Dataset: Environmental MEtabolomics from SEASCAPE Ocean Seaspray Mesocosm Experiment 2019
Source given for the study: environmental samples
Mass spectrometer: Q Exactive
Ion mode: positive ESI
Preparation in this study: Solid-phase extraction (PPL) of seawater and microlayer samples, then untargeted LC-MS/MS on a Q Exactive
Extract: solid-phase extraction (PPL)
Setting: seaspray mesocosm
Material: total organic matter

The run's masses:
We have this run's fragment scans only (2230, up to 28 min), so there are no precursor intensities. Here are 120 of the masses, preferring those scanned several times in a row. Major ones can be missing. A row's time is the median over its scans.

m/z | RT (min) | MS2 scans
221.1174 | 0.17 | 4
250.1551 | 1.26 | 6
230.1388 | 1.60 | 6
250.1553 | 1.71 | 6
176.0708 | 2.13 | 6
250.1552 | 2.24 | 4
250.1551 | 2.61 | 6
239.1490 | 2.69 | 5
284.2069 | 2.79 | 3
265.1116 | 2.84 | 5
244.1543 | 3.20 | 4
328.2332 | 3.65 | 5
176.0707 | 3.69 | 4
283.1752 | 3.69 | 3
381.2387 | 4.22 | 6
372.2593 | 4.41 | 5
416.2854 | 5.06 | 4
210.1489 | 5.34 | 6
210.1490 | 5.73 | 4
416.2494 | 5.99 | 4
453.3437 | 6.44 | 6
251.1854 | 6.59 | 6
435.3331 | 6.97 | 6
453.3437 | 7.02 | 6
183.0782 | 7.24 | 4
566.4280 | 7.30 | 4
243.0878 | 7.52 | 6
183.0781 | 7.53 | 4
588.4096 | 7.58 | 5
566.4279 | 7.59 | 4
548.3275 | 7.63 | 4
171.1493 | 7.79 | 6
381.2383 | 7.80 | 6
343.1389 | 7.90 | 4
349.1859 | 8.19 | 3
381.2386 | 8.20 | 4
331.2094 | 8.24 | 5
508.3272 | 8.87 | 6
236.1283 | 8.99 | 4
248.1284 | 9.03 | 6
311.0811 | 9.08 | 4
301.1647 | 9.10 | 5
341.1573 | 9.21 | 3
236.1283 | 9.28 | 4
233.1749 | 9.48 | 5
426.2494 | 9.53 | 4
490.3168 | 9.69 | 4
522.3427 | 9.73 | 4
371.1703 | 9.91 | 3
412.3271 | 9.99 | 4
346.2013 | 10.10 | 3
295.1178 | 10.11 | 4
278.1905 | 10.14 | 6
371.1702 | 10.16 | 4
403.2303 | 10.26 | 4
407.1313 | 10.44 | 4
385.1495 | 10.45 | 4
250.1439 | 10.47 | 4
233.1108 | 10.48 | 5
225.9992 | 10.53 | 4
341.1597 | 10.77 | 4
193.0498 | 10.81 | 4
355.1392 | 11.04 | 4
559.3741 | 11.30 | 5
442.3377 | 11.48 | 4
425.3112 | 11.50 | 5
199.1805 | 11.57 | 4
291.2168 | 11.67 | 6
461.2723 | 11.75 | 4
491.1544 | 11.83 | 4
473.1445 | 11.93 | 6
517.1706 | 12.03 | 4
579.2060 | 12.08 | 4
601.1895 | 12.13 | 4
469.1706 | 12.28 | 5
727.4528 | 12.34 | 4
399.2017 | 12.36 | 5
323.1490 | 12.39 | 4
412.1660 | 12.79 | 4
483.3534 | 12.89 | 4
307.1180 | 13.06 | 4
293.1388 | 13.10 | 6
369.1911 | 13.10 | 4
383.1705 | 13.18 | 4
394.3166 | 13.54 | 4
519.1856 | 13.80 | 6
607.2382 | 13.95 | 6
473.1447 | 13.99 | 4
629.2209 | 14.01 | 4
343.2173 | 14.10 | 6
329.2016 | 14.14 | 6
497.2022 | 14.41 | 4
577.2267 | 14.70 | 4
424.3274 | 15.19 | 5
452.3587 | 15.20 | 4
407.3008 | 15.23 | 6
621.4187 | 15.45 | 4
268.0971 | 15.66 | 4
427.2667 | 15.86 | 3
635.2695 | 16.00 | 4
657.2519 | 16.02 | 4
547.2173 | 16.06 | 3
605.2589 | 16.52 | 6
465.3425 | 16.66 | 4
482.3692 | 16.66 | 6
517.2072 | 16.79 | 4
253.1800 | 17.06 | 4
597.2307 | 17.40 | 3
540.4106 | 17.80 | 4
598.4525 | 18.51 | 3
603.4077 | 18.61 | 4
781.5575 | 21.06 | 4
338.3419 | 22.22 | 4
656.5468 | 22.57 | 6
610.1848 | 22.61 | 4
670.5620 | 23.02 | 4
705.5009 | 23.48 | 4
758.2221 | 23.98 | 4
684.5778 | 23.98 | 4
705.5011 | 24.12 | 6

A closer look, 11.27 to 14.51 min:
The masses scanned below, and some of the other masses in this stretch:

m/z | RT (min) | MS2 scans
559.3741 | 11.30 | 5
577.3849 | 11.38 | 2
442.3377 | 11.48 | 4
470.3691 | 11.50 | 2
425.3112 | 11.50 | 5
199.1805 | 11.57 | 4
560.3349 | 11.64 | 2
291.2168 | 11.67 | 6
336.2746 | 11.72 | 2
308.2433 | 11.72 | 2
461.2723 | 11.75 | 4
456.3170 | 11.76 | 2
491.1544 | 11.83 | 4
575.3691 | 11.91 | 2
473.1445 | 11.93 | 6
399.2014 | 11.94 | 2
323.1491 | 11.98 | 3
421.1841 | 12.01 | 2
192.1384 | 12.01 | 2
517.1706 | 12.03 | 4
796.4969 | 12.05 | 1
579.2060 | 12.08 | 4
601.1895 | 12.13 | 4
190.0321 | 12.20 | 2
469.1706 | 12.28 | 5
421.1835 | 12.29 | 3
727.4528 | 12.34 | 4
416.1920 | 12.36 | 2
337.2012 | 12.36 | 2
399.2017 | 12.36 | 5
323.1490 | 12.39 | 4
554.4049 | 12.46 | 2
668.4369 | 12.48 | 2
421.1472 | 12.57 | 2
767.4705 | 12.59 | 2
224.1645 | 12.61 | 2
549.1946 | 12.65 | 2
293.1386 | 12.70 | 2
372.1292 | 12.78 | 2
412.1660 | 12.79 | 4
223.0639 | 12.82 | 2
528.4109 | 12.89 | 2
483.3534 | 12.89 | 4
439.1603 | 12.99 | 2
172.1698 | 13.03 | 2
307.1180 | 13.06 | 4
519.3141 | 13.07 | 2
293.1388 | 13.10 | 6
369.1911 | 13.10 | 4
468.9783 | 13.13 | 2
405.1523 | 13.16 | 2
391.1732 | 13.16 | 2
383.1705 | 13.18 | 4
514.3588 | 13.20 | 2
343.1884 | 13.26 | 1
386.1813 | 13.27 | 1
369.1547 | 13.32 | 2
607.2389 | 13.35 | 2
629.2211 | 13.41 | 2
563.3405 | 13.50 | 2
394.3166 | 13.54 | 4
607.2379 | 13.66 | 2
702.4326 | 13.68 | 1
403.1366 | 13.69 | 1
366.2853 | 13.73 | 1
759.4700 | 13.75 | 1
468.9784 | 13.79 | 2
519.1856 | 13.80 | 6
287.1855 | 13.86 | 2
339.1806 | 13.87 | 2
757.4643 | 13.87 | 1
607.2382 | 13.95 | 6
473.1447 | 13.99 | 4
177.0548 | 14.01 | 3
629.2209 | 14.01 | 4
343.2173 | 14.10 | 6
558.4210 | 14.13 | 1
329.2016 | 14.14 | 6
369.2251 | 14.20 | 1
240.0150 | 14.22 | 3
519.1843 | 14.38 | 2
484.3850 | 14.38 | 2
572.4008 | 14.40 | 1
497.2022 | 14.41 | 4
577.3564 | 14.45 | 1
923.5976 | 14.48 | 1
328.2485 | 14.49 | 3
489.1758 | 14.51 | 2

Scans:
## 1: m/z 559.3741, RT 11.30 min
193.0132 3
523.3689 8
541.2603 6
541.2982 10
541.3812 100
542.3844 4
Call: Tentative composition C32H51N2O6+. This scan alone may not settle the call.

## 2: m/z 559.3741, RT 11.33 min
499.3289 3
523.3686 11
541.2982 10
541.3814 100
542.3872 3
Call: Tentative composition C32H51N2O6+. This scan alone may not settle the call.

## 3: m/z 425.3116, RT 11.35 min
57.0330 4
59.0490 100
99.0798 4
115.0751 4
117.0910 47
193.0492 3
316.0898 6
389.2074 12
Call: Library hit: PPG (7); C21H44O8; [M+H]+; CC(O)COC(C)COC(C)COC(C)COC(C)COC(C)COC(C)CO. Class: Organic oxygen compounds > Organooxygen compounds.
Peak formulas, by exact mass: 57.0330 C3H5O+ | 59.0490 C3H7O+ | 99.0798 C6H11O+ | 115.0751 C6H11O2+ | 117.0910 C6H13O2+

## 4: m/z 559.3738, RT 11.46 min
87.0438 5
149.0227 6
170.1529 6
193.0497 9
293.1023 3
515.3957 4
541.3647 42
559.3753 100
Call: Tentative composition C32H51N2O6+. This scan alone may not settle the call. Estimated probability 0.72.
Peak formulas, by exact mass: 87.0438 C4H7O2+ | 149.0227 C8H5O3+ | 193.0497 C10H9O4+ | 293.1023 C15H17O6+ | 541.3647 C32H49N2O5+ (H2O lost) | 559.3753 precursor

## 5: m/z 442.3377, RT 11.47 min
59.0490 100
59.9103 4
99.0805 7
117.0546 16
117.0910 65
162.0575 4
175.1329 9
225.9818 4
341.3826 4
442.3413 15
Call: Appears at about the same time as scan 3, and the two masses fit one molecule, C21H44O8, as [M+H]+ there and [M+NH4]+ here. [M+NH4]+ of C21H44O8, probably PPG (7), CC(O)COC(C)COC(C)COC(C)COC(C)COC(C)COC(C)CO. Estimated probability 0.83. Class: Organooxygen compounds.
Peak formulas, by exact mass: 59.0490 C3H7O+ | 99.0805 C6H11O+ | 117.0546 C5H9O3+ | 117.0910 C6H13O2+ | 175.1329 C9H19O3+ | 442.3413 precursor
Possible structures for C21H44O8 [M+NH4]+ (probability): PPG (7), CC(O)COC(C)COC(C)COC(C)COC(C)COC(C)COC(C)CO (83%) | CC(O)COCC(C)OCC(C)OCC(C)OCC(C)OCC(C)OCC(C)O (3%) | none of these (14%)

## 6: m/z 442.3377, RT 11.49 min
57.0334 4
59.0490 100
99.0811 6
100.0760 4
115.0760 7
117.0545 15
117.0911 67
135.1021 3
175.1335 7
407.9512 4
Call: Appears at about the same time as scan 3, and together they fit one molecule, C21H44O8, as [M+H]+ there and [M+NH4]+ here. [M+NH4]+ of C21H44O8, probably PPG (7), CC(O)COC(C)COC(C)COC(C)COC(C)COC(C)COC(C)CO. Estimated probability 0.83. Class: Organooxygen compounds.
Peak formulas, by exact mass: 57.0334 C3H5O+ | 59.0490 C3H7O+ | 99.0811 C6H11O+ | 115.0760 C6H11O2+ | 117.0545 C5H9O3+ | 117.0911 C6H13O2+ | 175.1335 C9H19O3+
Possible structures for C21H44O8 [M+NH4]+ (probability): PPG (7), CC(O)COC(C)COC(C)COC(C)COC(C)COC(C)COC(C)CO (83%) | CC(O)COCC(C)OCC(C)OCC(C)OCC(C)OCC(C)OCC(C)O (3%) | none of these (14%)

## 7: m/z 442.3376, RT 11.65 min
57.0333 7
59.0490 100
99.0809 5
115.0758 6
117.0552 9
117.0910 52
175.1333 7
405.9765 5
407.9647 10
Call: This mass peaks at the same time as that of scan 3, and the two masses fit one molecule, C21H44O8, as [M+H]+ there and [M+NH4]+ here. [M+NH4]+ of C21H44O8, probably PPG (7), CC(O)COC(C)COC(C)COC(C)COC(C)COC(C)COC(C)CO. Estimated probability 0.84. Class: Organooxygen compounds.
Peak formulas, by exact mass: 57.0333 C3H5O+ | 59.0490 C3H7O+ | 99.0809 C6H11O+ | 115.0758 C6H11O2+ | 117.0552 C5H9O3+ | 117.0910 C6H13O2+ | 175.1333 C9H19O3+
Possible structures for C21H44O8 [M+NH4]+ (probability): PPG (7), CC(O)COC(C)COC(C)COC(C)COC(C)COC(C)COC(C)CO (84%) | CC(O)COCC(C)OCC(C)OCC(C)OCC(C)OCC(C)OCC(C)O (3%) | none of these (13%)

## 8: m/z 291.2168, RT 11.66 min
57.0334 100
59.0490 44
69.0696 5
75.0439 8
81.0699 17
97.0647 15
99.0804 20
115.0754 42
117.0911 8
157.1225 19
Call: [M+H]+ of C15H30O5; a weak lead is C=CCOCC(C)OCC(C)OCC(C)OCC(C)O or something close to it. Estimated probability 0.51.
Peak formulas, by exact mass: 57.0334 C3H5O+ | 59.0490 C3H7O+ | 69.0696 C5H9+ | 75.0439 C3H7O2+ | 81.0699 C6H9+ | 97.0647 C6H9O+ | 99.0804 C6H11O+ | 115.0754 C6H11O2+ | 117.0911 C6H13O2+ | 157.1225 C9H17O2+
Possible structures for C15H30O5 [M+H]+ (probability): C=CCOCC(C)OCC(C)OCC(C)OCC(C)O (40%) | 2-[2-[2-(2-prop-2-enoxypropoxy)propoxy]propoxy]propan-1-ol, C=CCOC(C)COC(C)COC(C)COC(C)CO (18%) | none of these (42%)

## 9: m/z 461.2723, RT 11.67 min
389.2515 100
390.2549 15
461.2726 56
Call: Ion C21H42NaO9+, likely [M+Na]+ of C21H42O9; structure open. Estimated probability 0.78.
Peak formulas, by exact mass: 389.2515 C18H38NaO7+ (C3H4O2 lost) | 461.2726 precursor
Possible structures for C21H42O9 [M+Na]+ (probability): CC(O)COC(C)COC(C)COC(C)COC(C)COC(C)COCCC(=O)O (24%) | CC(O)COC(C)COC(C)COC(C)COC(C)COC(C)COC(C)C(=O)O (in silico) (11%) | none of these (65%)

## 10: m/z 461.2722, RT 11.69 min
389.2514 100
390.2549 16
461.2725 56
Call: Ion C21H42NaO9+, likely [M+Na]+ of C21H42O9; structure open. Estimated probability 0.78.
Peak formulas, by exact mass: 389.2514 C18H38NaO7+ (C3H4O2 lost) | 461.2725 precursor
Possible structures for C21H42O9 [M+Na]+ (probability): CC(O)COC(C)COC(C)COC(C)COC(C)COC(C)COCCC(=O)O (24%) | CC(O)COC(C)COC(C)COC(C)COC(C)COC(C)COC(C)C(=O)O (in silico) (11%) | none of these (65%)

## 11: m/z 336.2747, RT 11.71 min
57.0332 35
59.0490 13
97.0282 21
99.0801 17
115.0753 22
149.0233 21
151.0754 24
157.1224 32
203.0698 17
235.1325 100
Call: Ion C17H38NO5+, likely [M+NH4]+ of C17H34O5; structure open. Estimated probability 0.81.
Peak formulas, by exact mass: 57.0332 C3H5O+ | 59.0490 C3H7O+ | 97.0282 C5H5O2+ | 99.0801 C6H11O+ | 115.0753 C6H11O2+ | 151.0754 C9H11O2+ | 157.1224 C9H17O2+

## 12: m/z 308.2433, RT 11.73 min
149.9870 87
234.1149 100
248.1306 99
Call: Tentative composition C15H34NO5+. Another ion of the same compound would help confirm this.

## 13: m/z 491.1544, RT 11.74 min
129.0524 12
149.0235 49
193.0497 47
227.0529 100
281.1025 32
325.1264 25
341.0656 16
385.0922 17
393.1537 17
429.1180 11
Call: Ion C22H28NaO11+, likely [M+Na]+ of C22H28O11; structure open. This scan alone may not settle the call. Estimated probability 0.72.
Peak formulas, by exact mass: 129.0524 C4H10NaO3+ | 149.0235 C8H5O3+ | 193.0497 C10H9O4+ | 227.0529 C8H12NaO6+ | 281.1025 C14H17O6+ | 325.1264 C14H22NaO7+ | 385.0922 C20H17O8+ | 393.1537 C20H25O8+ (C2H3NaO3 lost)

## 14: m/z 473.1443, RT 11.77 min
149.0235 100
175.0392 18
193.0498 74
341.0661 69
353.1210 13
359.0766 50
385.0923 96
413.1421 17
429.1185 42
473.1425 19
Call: [M+H]+ of C24H24O10; a weak lead is O=C1OCCOCCOC(=O)c2cccc(c2)C(=O)OCCOCCOC(=O)c2cccc1c2 or something close to it. Estimated probability 0.52. Class: Carboxylic acids and derivatives.
Peak formulas, by exact mass: 149.0235 C8H5O3+ | 175.0392 C10H7O3+ | 193.0498 C10H9O4+ | 341.0661 C18H13O7+ | 359.0766 C18H15O8+ | 385.0923 C20H17O8+ (C4H8O2 lost) | 429.1185 C22H21O9+ (C2H4O lost) | 473.1425 precursor

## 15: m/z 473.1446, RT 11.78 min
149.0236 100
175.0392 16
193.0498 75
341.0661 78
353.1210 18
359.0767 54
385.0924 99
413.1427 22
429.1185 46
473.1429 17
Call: [M+H]+ of C24H24O10; a weak lead is O=C1OCCOCCOC(=O)c2cccc(c2)C(=O)OCCOCCOC(=O)c2cccc1c2 or something close to it. Estimated probability 0.52. Class: Carboxylic acids and derivatives.
Peak formulas, by exact mass: 149.0236 C8H5O3+ | 175.0392 C10H7O3+ | 193.0498 C10H9O4+ | 341.0661 C18H13O7+ | 359.0767 C18H15O8+ | 385.0924 C20H17O8+ (C4H8O2 lost) | 429.1185 C22H21O9+ (C2H4O lost) | 473.1429 precursor

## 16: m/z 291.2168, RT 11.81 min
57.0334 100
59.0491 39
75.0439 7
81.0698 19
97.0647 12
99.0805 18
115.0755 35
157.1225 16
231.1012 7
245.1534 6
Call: [M+H]+ of C15H30O5; a weak lead is C=CCOCC(C)OCC(C)OCC(C)OCC(C)O or something close to it. Estimated probability 0.51.
Peak formulas, by exact mass: 57.0334 C3H5O+ | 59.0491 C3H7O+ | 75.0439 C3H7O2+ | 81.0698 C6H9+ | 97.0647 C6H9O+ | 99.0805 C6H11O+ | 115.0755 C6H11O2+ | 157.1225 C9H17O2+
Possible structures for C15H30O5 [M+H]+ (probability): C=CCOCC(C)OCC(C)OCC(C)OCC(C)O (40%) | 2-[2-[2-(2-prop-2-enoxypropoxy)propoxy]propoxy]propan-1-ol, C=CCOC(C)COC(C)COC(C)COC(C)CO (18%) | none of these (42%)

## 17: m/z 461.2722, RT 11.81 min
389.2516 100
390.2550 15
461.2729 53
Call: Ion C21H42NaO9+, likely [M+Na]+ of C21H42O9; structure open. Estimated probability 0.78.
Peak formulas, by exact mass: 389.2516 C18H38NaO7+ (C3H4O2 lost) | 461.2729 precursor
Possible structures for C21H42O9 [M+Na]+ (probability): CC(O)COC(C)COC(C)COC(C)COC(C)COC(C)COCCC(=O)O (24%) | CC(O)COC(C)COC(C)COC(C)COC(C)COC(C)COC(C)C(=O)O (in silico) (11%) | none of these (65%)

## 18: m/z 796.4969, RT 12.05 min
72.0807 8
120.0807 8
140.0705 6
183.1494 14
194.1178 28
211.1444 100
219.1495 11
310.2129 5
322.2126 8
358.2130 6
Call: Low-mass fragments fit 140.0705 C7H10NO2+, 120.0807 C8H10N+, 72.0807 C4H10N+. No formula scored well. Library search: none.

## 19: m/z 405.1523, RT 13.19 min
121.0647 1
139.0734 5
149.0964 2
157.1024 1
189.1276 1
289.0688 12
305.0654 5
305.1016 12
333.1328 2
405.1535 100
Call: Ion C19H26NaO8+, likely [M+Na]+ of C19H26O8; structure open. Estimated probability 0.81.
Peak formulas, by exact mass: 121.0647 C8H9O+ | 139.0734 C6H12NaO2+ | 149.0964 C10H13O+ | 189.1276 C13H17O+ | 289.0688 C13H14NaO6+ | 305.1016 C16H17O6+ | 333.1328 C18H21O6+ | 405.1535 precursor

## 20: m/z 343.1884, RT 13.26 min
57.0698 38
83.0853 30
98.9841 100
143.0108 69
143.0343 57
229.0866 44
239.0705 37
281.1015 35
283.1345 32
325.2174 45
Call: Tentative composition C14H32O7P+.

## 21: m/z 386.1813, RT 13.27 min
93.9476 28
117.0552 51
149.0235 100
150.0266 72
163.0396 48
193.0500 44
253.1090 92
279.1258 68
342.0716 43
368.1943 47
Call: Tentative composition C18H28NO8+. This scan alone may not settle the call.

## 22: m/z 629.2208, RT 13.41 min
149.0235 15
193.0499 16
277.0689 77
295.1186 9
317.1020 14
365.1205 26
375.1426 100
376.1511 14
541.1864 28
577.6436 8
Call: Ion C30H38NaO13+, likely [M+Na]+ of C30H38O13; structure open. Estimated probability 0.80.
Peak formulas, by exact mass: 149.0235 C8H5O3+ | 193.0499 C10H9O4+ | 277.0689 C12H14NaO6+ | 295.1186 C15H19O6+ | 317.1020 C17H17O6+ | 365.1205 C16H22NaO8+ | 375.1426 C18H24NaO7+ | 376.1511 C20H24O7+•

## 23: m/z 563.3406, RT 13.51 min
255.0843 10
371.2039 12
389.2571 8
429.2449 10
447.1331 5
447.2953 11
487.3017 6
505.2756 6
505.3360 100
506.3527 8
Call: Ion C26H52NaO11+, likely [M+Na]+ of C26H52O11; structure open. Estimated probability 0.76.
Peak formulas, by exact mass: 371.2039 C17H32NaO7+ | 429.2449 C20H38NaO8+ | 447.2953 C23H43O8+
Possible structures for C26H52O11 [M+Na]+ (probability): CC(O)COC(C)COC(C)COC(C)COC(C)COC(C)COC(C)COC(C)COCC(=O)O (in silico) (9%) | CC(CO)OCC(C)OCC(C)OCC(C)OCC(C)OCC(C)OCC(C)OCC(C)OCC(=O)O (in silico) (6%) | none of these (85%)

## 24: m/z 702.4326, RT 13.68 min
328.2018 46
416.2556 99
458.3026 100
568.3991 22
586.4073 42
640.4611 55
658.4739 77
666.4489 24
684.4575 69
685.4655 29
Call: Tentative composition C38H60N3O9+. This scan alone may not settle the call.

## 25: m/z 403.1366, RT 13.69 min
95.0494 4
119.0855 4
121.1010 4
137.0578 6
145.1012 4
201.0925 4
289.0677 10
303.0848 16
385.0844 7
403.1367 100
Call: Ion C19H24NaO8+, likely [M+Na]+ of C19H24O8; structure open. Estimated probability 0.70.
Peak formulas, by exact mass: 95.0494 C6H7O+ | 119.0855 C9H11+ | 121.1010 C9H13+ | 137.0578 C6H10NaO2+ | 145.1012 C11H13+ | 289.0677 C13H14NaO6+ | 303.0848 C14H16NaO6+ | 403.1367 precursor
Possible structures for C19H24O8 [M+Na]+ (probability): Paecilomycin A, COc1cc(O)c2c(c1)C1OC1CC(O)C(O)C(O)C=CCC(C)OC2=O (20%) | none of these (80%)

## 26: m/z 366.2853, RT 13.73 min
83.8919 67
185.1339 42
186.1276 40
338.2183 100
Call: Tentative composition C18H40NO6+. This scan alone may not settle the call.

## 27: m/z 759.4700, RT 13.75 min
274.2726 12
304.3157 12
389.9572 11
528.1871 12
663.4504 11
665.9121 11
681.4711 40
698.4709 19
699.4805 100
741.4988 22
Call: Tentative composition C42H65N2O10+. What was isolated is the M+2 isotope of that ion.

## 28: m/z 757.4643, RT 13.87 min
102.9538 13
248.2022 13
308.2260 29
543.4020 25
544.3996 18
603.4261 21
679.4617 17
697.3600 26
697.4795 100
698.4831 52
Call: Tentative composition C42H65N2O10+. This scan alone may not settle the call.

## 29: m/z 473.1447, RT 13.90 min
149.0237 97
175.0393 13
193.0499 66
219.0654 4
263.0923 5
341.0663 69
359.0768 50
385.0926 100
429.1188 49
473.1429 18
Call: [M+H]+ of C24H24O10; a weak lead is O=C1OCCOCCOC(=O)c2cccc(c2)C(=O)OCCOCCOC(=O)c2cccc1c2 or something close to it. Estimated probability 0.52. Class: Carboxylic acids and derivatives.
Peak formulas, by exact mass: 149.0237 C8H5O3+ | 175.0393 C10H7O3+ | 193.0499 C10H9O4+ | 219.0654 C12H11O4+ | 263.0923 C14H15O5+ | 341.0663 C18H13O7+ | 359.0768 C18H15O8+ | 385.0926 C20H17O8+ (C4H8O2 lost) | 429.1188 C22H21O9+ (C2H4O lost) | 473.1429 precursor

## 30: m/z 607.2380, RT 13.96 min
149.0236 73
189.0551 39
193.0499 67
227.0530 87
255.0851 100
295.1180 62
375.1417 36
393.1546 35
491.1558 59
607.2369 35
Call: Tentative composition C28H40NaO13+. This scan alone may not settle the call. Estimated probability 0.68.
Peak formulas, by exact mass: 149.0236 C8H5O3+ | 189.0551 C11H9O3+ | 193.0499 C10H9O4+ | 227.0530 C8H12NaO6+ | 295.1180 C15H19O6+ | 375.1417 C18H24NaO7+ | 393.1546 C20H25O8+ | 607.2369 precursor

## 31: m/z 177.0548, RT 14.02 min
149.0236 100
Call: [M+H-H2O]+ of C10H10O4; best candidate, uncertain: Monoethyl phthalate, CCOC(=O)c1ccccc1C(=O)O. Estimated probability 0.63.
Peak formulas, by exact mass: 149.0236 C8H5O3+ (C2H4 lost)
Possible structures for C10H10O4 [M+H-H2O]+ (probability): Monoethyl phthalate, CCOC(=O)c1ccccc1C(=O)O (63%) | none of these (37%)

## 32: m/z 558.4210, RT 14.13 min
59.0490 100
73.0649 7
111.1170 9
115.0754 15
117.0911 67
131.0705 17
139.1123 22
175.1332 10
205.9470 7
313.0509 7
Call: [M+NH4]+ of C27H56O10, probably PPG (9), CC(O)COC(C)COC(C)COC(C)COC(C)COC(C)COC(C)COC(C)COC(C)CO. Estimated probability 0.72. Class: Organooxygen compounds.
Peak formulas, by exact mass: 59.0490 C3H7O+ | 73.0649 C4H9O+ | 111.1170 C8H15+ | 115.0754 C6H11O2+ | 117.0911 C6H13O2+ | 131.0705 C6H11O3+ | 139.1123 C9H15O+ | 175.1332 C9H19O3+
Possible structures for C27H56O10 [M+NH4]+ (probability): PPG (9), CC(O)COC(C)COC(C)COC(C)COC(C)COC(C)COC(C)COC(C)COC(C)CO (72%) | none of these (28%)

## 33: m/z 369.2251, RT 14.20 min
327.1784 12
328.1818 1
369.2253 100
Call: Ion C18H34NaO6+, likely [M+Na]+ of C18H34O6; structure open. Estimated probability 0.79.
Peak formulas, by exact mass: 327.1784 C15H28NaO6+ (C3H6 lost) | 369.2253 precursor

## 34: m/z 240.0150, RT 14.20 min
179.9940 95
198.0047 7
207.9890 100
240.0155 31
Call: [M+H]+ of C10H9NO2S2, probably methyl 2-(1,3-benzothiazol-2-ylsulfanyl)acetate, COC(=O)CSc1nc2ccccc2s1. Estimated probability 0.80. Class: Benzothiazoles.
Peak formulas, by exact mass: 179.9940 C8H6NS2+ (piece *CSc1nc2ccccc2s1) | 198.0047 C8H8NOS2+ (C2H2O lost) | 207.9890 C9H6NOS2+ (CH4O lost) | 240.0155 precursor
Possible structures for C10H9NO2S2 [M+H]+ (probability): methyl 2-(1,3-benzothiazol-2-ylsulfanyl)acetate, COC(=O)CSc1nc2ccccc2s1 (80%) | none of these (20%)

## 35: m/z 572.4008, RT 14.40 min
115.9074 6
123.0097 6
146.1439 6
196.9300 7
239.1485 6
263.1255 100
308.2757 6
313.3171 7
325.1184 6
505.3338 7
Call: The ion is C27H58NO11+. This scan alone may not settle the call.

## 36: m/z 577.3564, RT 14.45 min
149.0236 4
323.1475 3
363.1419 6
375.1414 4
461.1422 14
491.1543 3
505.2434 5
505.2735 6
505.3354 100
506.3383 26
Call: Ion C27H54NaO11+, likely [M+Na]+ of C27H54O11; structure open. This scan alone may not settle the call. Estimated probability 0.79.
Peak formulas, by exact mass: 505.3354 C24H50NaO9+ (C3H4O2 lost)
Possible structures for C27H54O11 [M+Na]+ (probability): CC(O)COC(C)COC(C)COC(C)COC(C)COC(C)COC(C)COC(C)COCCC(=O)O (23%) | CCCCCCCCOCCOCCOCCOCCOCCOCCOCCOCCOCCC(=O)O (22%) | none of these (55%)

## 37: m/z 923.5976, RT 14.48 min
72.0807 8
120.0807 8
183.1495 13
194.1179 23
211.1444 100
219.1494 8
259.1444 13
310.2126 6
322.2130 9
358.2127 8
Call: Low-mass fragments fit 120.0807 C8H10N+, 72.0807 C4H10N+. No formula scored well. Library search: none.

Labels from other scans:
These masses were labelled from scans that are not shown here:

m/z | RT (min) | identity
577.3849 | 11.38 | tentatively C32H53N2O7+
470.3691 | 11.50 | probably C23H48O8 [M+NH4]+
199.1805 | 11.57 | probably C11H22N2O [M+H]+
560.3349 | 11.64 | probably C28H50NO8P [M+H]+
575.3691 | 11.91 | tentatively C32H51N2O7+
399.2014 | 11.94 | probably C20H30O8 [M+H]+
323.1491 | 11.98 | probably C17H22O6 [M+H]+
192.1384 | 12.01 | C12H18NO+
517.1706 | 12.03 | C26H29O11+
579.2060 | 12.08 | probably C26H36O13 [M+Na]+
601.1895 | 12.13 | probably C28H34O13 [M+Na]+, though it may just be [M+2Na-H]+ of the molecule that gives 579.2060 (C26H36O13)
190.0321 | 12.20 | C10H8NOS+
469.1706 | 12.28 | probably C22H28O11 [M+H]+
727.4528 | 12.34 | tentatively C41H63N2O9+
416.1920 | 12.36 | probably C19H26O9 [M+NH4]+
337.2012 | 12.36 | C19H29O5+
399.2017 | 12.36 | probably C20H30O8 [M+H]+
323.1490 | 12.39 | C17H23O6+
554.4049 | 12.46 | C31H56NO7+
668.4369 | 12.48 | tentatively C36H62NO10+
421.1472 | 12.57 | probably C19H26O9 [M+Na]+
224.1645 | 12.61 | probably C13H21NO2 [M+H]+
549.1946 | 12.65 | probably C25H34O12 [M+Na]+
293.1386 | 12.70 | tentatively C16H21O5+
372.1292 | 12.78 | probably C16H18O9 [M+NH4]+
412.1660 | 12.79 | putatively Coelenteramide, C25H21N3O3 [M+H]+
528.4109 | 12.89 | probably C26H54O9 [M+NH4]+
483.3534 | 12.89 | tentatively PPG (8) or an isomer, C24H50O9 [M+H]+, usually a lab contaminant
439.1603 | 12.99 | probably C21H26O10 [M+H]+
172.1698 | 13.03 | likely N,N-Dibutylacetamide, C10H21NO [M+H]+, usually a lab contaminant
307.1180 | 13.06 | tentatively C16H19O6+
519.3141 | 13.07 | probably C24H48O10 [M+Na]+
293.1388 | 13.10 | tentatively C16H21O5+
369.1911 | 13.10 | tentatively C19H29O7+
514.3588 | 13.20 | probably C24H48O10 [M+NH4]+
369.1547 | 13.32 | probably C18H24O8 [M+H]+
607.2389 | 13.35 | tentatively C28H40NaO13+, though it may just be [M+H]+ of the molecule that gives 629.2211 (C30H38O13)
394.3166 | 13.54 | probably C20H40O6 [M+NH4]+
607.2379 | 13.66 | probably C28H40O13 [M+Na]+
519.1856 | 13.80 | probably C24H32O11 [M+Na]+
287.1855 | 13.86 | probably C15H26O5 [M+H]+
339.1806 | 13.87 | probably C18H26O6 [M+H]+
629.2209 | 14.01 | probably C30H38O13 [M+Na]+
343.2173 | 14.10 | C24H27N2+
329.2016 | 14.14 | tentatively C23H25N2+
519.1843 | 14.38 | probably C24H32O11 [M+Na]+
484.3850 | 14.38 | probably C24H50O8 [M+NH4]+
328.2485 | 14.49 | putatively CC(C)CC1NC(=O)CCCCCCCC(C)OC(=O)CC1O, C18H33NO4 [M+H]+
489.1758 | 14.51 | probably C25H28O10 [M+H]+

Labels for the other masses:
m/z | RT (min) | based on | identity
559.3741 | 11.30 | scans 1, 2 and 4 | tentatively C32H51N2O6+
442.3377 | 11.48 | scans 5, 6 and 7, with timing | probably [M+NH4]+ of the molecule that gives 425.3112 (putatively PPG (7)), usually a lab contaminant
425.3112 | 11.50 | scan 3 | putatively PPG (7), C21H44O8 [M+H]+, usually a lab contaminant
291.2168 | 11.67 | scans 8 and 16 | tentatively C=CCOCC(C)OCC(C)OCC(C)OCC(C)O or an isomer, C15H30O5 [M+H]+, usually a lab contaminant
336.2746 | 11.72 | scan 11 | probably C17H34O5 [M+NH4]+
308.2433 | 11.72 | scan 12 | tentatively C15H34NO5+
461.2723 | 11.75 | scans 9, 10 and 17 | probably C21H42O9 [M+Na]+
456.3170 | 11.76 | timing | probably [M+NH4]+ of the molecule that gives 461.2723 (C21H42O9)
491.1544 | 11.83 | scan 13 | probably C22H28O11 [M+Na]+
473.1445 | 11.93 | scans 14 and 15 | tentatively O=C1OCCOCCOC(=O)c2cccc(c2)C(=O)OCCOCCOC(=O)c2cccc1c2 or an isomer, C24H24O10 [M+H]+, usually a lab contaminant
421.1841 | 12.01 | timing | probably [M+Na]+ of the molecule that gives 399.2014 (C20H30O8)
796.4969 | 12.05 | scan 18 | not assigned
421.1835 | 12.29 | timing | probably [M+Na]+ of the molecule that gives 399.2017 (C20H30O8)
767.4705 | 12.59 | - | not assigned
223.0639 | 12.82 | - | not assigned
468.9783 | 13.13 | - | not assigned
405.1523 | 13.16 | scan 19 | probably C19H26O8 [M+Na]+
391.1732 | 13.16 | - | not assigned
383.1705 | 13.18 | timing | probably [M+H]+ of the molecule that gives 405.1523 (C19H26O8)
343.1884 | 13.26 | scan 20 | tentatively C14H32O7P+
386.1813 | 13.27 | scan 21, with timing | probably [M+NH4]+ of the molecule that gives 369.1547 (C18H24O8)
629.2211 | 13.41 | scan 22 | probably C30H38O13 [M+Na]+
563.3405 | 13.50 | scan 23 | probably C26H52O11 [M+Na]+
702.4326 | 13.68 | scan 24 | tentatively C38H60N3O9+
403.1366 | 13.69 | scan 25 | probably C19H24O8 [M+Na]+
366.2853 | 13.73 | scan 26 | tentatively C18H40NO6+
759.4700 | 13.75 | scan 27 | perhaps an isotope peak of C42H65N2O10+
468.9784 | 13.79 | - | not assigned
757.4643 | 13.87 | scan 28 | tentatively C42H65N2O10+
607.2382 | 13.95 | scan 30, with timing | tentatively C28H40NaO13+, though it may just be [M+H]+ of the molecule that gives 629.2209 (C30H38O13)
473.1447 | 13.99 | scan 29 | tentatively O=C1OCCOCCOC(=O)c2cccc(c2)C(=O)OCCOCCOC(=O)c2cccc1c2 or an isomer, C24H24O10 [M+H]+, usually a lab contaminant
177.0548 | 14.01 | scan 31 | tentatively Monoethyl phthalate, C10H10O4 [M+H-H2O]+, usually a lab contaminant
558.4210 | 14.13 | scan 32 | likely PPG (9), C27H56O10 [M+NH4]+, usually a lab contaminant
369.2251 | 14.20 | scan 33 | probably C18H34O6 [M+Na]+
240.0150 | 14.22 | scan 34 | likely methyl 2-(1,3-benzothiazol-2-ylsulfanyl)acetate, C10H9NO2S2 [M+H]+, usually a lab contaminant
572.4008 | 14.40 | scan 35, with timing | probably [M+NH4]+ of the molecule that gives 577.3564 (C27H54O11)
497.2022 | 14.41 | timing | probably [M+H]+ of the molecule that gives 519.1843 (C24H32O11)
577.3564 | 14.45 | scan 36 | probably C27H54O11 [M+Na]+
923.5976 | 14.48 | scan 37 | not assigned

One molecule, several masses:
- At 11.50 min, 2 masses probably come from one molecule, putatively PPG (7) (C21H44O8), usually a lab contaminant: 425.3112 [M+H]+ and 442.3377 [M+NH4]+.
- At 11.75 min, 2 masses probably come from one molecule, C21H42O9: 461.2723 [M+Na]+ and 456.3170 [M+NH4]+.
- At 11.94 min, 2 masses probably come from one molecule, C20H30O8: 399.2014 [M+H]+ and 421.1841 [M+Na]+.
- At 12.36 min, 2 masses probably come from one molecule, C20H30O8: 399.2017 [M+H]+ and 421.1835 [M+Na]+.
- At 13.16 min, 2 masses probably come from one molecule, C19H26O8: 405.1523 [M+Na]+ and 383.1705 [M+H]+.
- At 13.32 min, 2 masses probably come from one molecule, C18H24O8: 369.1547 [M+H]+ and 386.1813 [M+NH4]+.
- At 14.38 min, 2 masses probably come from one molecule, C24H32O11: 519.1843 [M+Na]+ and 497.2022 [M+H]+.
- At 14.45 min, 2 masses probably come from one molecule, C27H54O11: 577.3564 [M+Na]+ and 572.4008 [M+NH4]+.